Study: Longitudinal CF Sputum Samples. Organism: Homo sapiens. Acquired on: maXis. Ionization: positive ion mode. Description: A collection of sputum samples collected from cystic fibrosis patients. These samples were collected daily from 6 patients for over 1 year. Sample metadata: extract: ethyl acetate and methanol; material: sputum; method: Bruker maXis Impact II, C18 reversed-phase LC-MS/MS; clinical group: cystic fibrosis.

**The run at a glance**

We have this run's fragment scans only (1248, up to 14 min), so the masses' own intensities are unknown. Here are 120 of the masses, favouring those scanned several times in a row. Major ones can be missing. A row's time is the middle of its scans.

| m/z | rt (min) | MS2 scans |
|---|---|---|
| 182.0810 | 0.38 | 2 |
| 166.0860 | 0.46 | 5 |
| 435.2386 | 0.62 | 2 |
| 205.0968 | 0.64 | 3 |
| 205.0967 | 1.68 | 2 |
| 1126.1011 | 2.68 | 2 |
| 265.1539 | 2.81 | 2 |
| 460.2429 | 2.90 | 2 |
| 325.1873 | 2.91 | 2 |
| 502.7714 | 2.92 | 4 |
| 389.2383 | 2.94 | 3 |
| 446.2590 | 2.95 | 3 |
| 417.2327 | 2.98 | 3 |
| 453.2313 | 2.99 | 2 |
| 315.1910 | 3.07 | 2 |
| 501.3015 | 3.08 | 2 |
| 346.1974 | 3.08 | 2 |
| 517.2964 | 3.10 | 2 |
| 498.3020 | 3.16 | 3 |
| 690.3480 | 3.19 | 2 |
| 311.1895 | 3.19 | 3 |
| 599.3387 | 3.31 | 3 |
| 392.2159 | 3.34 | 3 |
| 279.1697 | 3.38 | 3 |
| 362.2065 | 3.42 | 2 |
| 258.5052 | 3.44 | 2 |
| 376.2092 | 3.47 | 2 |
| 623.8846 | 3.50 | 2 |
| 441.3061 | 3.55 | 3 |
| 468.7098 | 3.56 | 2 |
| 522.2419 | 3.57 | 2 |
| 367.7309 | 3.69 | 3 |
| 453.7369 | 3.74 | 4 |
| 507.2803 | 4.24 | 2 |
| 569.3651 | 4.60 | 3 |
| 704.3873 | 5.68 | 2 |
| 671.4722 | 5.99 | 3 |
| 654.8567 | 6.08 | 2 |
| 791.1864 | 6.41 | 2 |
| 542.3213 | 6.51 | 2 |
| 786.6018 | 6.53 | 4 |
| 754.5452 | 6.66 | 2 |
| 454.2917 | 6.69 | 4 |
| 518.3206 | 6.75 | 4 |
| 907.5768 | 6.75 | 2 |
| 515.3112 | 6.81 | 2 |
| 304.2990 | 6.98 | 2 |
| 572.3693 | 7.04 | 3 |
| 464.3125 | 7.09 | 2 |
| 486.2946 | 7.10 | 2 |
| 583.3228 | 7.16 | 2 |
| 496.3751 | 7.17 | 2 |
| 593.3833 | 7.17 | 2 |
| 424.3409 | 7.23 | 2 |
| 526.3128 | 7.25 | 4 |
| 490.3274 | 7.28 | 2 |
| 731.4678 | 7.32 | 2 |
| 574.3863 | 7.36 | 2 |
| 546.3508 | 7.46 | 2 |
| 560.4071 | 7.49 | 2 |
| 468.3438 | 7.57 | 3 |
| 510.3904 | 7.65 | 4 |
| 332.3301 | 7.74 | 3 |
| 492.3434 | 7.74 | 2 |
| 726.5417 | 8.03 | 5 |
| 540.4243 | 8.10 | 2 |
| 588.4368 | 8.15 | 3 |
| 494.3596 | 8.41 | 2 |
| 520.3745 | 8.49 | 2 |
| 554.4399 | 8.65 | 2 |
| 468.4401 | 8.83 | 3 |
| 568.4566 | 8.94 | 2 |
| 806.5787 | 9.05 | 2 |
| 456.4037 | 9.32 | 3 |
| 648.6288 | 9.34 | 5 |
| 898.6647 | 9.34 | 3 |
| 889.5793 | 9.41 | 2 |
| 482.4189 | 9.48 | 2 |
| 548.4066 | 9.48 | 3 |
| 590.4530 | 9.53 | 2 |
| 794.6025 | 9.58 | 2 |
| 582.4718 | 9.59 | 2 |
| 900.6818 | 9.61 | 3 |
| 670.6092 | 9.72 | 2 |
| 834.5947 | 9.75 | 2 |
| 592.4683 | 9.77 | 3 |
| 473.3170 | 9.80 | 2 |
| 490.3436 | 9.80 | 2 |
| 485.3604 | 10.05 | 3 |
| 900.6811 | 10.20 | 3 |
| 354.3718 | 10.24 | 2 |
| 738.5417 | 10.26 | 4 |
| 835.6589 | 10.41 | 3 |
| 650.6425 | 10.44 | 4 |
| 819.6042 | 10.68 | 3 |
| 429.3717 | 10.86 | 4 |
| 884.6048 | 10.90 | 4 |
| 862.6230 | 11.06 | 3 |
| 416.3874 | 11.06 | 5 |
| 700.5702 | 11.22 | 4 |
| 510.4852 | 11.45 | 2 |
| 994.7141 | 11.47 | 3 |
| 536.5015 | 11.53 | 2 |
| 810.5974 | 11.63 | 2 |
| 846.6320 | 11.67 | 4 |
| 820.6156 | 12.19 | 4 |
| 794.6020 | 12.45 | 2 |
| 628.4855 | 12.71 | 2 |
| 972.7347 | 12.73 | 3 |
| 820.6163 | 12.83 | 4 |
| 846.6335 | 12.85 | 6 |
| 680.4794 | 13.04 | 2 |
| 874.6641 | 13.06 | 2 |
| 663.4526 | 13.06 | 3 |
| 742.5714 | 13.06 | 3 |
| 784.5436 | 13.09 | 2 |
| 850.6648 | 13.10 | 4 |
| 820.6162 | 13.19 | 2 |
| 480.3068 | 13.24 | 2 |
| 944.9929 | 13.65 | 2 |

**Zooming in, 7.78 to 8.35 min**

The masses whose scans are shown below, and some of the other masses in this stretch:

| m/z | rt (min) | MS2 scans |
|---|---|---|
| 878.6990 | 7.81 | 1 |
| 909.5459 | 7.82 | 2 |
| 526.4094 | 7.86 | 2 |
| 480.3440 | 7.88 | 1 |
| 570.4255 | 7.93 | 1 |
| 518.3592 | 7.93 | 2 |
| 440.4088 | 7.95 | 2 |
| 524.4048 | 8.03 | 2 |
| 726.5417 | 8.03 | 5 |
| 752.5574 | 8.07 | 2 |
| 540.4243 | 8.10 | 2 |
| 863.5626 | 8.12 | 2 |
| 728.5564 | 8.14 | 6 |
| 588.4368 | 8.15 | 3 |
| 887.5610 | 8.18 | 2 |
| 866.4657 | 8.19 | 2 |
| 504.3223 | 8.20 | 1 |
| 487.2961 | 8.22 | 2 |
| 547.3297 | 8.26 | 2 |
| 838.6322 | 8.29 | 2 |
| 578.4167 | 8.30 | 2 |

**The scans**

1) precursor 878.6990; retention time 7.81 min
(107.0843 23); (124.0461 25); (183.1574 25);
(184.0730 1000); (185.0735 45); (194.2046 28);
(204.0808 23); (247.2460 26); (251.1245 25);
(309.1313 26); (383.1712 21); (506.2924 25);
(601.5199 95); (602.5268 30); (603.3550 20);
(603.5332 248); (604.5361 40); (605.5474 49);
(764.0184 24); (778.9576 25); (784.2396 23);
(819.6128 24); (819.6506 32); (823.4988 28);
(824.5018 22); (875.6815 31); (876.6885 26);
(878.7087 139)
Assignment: Lipid: PC O-44:5 (C52H96NO7P, [M+H]+). Sum composition; the individual chains are not resolved.

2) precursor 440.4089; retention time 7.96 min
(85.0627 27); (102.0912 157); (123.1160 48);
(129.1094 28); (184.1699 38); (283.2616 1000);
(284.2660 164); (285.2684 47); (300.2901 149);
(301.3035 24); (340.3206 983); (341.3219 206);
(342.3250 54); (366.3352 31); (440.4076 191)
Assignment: Ion C27H54NO3+, likely [M+H]+ of C27H53NO3; structure open. Confidence 0.95. Likely class: Fatty Acyls.
Ranked candidates for C27H53NO3 [M+H]+: CCCCCCCCCCCCCCCC(=O)OCCN1C(C)(C)CC(O)CC1(C)C (in silico), p=0.21; other, p=0.79

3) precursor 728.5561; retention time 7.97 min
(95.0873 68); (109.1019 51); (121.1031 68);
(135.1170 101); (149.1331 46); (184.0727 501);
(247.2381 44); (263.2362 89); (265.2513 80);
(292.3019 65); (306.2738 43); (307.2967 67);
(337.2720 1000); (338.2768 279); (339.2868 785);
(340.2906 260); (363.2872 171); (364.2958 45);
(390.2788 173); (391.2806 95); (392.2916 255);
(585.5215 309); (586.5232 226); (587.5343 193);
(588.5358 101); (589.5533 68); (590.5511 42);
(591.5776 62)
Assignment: Peaks explained: 588.5358 C38H70NO3+, 585.5215 C39H69O3+, 392.2916 C20H43NO4P+, 390.2788 C27H36NO+, 337.2720 C21H37O3+, 184.0727 C5H15NO4P+. The ion is C41H79NO7P+. Confidence 1.00. Likely class: Glycerophospholipids.

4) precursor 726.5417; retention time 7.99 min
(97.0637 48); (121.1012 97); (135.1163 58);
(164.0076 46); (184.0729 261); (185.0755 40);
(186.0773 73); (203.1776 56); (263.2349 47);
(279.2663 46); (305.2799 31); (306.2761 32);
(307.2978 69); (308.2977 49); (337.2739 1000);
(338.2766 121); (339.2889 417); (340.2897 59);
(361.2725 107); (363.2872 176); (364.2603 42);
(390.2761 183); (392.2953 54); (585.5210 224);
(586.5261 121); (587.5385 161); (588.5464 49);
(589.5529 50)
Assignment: The ion is C41H77NO7P+. Confidence 0.99. Likely class: Glycerophospholipids.

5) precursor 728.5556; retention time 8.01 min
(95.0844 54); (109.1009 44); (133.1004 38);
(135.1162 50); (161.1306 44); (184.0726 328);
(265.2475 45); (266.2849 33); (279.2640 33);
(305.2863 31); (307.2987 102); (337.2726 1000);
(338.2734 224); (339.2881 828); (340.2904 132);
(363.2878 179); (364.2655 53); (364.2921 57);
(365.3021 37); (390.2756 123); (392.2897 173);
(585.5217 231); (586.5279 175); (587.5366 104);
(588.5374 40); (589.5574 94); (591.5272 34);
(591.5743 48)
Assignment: The ion is C41H79NO7P+. Confidence 1.00. Likely class: Glycerophospholipids.

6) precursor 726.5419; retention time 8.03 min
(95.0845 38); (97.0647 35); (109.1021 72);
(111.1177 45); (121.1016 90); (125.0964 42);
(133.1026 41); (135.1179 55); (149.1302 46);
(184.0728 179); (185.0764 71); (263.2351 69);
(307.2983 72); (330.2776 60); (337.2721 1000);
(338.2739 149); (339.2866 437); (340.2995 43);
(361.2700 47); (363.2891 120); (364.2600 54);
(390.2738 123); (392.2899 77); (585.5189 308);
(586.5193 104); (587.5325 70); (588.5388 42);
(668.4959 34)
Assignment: The ion is C41H77NO7P+. Confidence 0.99. Likely class: Glycerophospholipids.

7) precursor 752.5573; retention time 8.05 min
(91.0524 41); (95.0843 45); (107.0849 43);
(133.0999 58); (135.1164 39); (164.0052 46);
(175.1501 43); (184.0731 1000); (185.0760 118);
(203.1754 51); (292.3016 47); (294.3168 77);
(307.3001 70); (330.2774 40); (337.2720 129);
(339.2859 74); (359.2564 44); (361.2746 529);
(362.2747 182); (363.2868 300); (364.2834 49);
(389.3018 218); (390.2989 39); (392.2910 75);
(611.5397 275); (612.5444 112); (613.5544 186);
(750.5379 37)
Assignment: The ion is C43H79NO7P+. Confidence 0.99. Likely class: Glycerophospholipids.

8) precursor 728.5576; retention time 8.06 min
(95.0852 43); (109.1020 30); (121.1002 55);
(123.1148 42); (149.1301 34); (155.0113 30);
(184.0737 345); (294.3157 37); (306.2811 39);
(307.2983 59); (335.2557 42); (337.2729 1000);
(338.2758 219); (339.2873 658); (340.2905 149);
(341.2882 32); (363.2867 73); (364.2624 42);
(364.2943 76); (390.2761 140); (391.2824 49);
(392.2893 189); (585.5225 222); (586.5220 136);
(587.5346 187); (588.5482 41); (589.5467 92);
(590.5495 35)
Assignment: Assigned product ions: 585.5225 C39H69O3+, 390.2761 C20H41NO4P+, 337.2729 C21H37O3+, 307.2983 C21H39O+, 184.0737 C5H15NO4P+, 121.1002 C9H13+. The ion is C41H79NO7P+. Confidence 1.00. Likely class: Glycerophospholipids.

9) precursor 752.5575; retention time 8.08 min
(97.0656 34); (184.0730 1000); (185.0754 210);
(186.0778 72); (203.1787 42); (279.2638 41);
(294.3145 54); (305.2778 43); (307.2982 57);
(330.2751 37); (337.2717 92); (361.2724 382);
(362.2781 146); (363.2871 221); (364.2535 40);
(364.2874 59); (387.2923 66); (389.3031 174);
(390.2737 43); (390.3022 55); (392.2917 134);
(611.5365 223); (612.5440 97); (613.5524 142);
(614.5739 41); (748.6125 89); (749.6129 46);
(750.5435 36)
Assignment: The ion is C43H79NO7P+. Confidence 0.99. Likely class: Glycerophospholipids.

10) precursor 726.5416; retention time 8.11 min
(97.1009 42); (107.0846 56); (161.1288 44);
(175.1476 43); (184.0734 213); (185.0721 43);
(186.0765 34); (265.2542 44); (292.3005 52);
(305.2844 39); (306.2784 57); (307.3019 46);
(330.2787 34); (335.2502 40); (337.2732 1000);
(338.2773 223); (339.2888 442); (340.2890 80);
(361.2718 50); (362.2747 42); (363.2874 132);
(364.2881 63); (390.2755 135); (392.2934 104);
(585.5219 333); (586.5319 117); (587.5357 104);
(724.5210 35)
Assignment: The ion is C41H77NO7P+. Confidence 0.99. Likely class: Glycerophospholipids.

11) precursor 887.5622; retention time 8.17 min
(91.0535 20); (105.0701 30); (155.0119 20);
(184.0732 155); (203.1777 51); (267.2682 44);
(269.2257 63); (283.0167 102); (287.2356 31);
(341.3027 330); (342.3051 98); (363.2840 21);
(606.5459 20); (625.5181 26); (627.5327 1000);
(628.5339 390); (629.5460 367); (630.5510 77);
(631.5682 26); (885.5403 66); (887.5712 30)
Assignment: Ion C47H84O13P+, likely [M+H]+ of C47H83O13P; structure open. Confidence 0.96. Likely class: Glycerophospholipids.

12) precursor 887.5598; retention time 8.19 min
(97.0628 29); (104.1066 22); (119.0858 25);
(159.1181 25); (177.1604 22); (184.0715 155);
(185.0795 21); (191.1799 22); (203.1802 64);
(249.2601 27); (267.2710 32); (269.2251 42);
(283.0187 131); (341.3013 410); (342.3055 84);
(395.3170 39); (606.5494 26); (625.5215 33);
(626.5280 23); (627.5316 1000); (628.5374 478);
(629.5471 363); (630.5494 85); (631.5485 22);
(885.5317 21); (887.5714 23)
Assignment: Ion C47H84O13P+, likely [M+H]+ of C47H83O13P; structure open. Confidence 0.97. Likely class: Glycerophospholipids.

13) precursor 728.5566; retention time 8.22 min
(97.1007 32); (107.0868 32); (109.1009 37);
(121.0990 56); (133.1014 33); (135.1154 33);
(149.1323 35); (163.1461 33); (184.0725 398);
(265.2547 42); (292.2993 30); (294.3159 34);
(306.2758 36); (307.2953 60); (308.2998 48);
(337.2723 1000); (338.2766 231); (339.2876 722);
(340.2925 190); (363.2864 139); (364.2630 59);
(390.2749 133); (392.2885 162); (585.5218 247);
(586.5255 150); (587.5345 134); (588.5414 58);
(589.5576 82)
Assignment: The ion is C41H79NO7P+. Confidence 1.00. Likely class: Glycerophospholipids.

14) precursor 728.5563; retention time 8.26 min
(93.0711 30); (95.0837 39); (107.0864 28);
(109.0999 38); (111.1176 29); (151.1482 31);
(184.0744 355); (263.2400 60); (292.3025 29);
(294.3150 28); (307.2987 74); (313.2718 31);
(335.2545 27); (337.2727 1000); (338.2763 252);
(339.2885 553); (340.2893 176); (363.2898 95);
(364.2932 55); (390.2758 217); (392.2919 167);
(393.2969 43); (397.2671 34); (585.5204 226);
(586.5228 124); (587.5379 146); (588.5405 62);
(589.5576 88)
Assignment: Fragment formulas: 390.2758 C20H41NO4P+, 339.2885 C21H39O3+, 337.2727 C21H37O3+. The ion is C41H79NO7P+. Confidence 0.98. Likely class: Glycerophospholipids.

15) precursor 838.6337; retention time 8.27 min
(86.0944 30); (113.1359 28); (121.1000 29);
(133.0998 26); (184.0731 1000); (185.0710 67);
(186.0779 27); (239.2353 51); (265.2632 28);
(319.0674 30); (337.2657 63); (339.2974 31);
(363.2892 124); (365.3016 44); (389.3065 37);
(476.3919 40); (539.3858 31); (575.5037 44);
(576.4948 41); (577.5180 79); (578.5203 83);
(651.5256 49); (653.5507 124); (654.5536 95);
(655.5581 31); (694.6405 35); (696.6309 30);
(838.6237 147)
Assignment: Lipid: PC 40:4 (C48H88NO8P, [M+H]+). Sum composition; the individual chains are not resolved.

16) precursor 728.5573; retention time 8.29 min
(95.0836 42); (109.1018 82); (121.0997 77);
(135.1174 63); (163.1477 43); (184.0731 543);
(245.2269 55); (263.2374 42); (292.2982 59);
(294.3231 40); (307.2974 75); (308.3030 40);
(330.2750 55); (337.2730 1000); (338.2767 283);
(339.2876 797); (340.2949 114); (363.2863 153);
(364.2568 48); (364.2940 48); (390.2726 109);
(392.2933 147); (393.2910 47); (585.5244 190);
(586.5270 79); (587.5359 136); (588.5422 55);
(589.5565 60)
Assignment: The ion is C41H79NO7P+. Confidence 0.98. Likely class: Glycerophospholipids.

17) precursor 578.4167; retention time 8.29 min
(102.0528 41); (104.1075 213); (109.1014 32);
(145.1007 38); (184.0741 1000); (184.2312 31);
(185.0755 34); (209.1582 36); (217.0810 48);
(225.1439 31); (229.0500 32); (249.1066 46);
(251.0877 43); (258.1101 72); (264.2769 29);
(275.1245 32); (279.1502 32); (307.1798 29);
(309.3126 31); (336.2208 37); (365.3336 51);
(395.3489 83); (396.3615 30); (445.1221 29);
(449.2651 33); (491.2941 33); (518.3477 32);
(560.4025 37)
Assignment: Fragments: 258.1101 C8H21NO6P+, 184.0741 C5H15NO4P+, 104.1075 C5H14NO+. lysophosphatidylcholine; LPC 22:1; C30H60NO7P; [M+H]+.

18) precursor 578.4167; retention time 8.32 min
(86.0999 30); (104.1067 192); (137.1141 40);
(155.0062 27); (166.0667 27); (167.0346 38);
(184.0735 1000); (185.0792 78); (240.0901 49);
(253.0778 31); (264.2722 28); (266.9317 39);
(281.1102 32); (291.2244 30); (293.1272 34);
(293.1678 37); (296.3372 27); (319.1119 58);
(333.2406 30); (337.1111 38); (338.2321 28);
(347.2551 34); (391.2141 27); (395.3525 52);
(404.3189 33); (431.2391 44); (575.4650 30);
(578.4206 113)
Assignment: Level 3: LPC 22:1 | C30H60NO7P | [M+H]+. The chain is known only by its carbons and double bonds.

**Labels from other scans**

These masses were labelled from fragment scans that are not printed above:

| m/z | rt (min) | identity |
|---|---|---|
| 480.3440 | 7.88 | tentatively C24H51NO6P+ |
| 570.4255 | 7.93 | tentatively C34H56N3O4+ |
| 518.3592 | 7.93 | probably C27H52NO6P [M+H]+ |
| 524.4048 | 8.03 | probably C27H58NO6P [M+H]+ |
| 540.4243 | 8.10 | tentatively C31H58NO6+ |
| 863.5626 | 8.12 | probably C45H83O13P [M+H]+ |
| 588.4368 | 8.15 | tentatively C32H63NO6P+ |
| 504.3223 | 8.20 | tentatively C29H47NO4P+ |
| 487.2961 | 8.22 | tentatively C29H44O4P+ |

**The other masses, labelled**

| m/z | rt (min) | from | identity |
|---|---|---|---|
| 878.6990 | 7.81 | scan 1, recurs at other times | PC O-44:5, C52H96NO7P [M+H]+ (perhaps background, or a peak's tail) |
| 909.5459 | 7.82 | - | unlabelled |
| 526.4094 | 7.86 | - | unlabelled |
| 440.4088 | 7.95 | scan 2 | probably C27H53NO3 [M+H]+ |
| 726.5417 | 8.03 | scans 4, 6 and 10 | C41H77NO7P+ |
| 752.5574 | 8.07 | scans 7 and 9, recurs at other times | C43H79NO7P+ (perhaps background, or a peak's tail) |
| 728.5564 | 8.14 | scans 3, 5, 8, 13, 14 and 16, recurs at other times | C41H79NO7P+ (perhaps background, or a peak's tail) |
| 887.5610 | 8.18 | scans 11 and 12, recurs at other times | probably C47H83O13P [M+H]+ (perhaps background, or a peak's tail) |
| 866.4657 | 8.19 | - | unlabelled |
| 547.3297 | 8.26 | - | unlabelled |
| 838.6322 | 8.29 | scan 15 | PC 40:4, C48H88NO8P [M+H]+ |
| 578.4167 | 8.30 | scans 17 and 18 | LPC 22:1, C30H60NO7P [M+H]+ |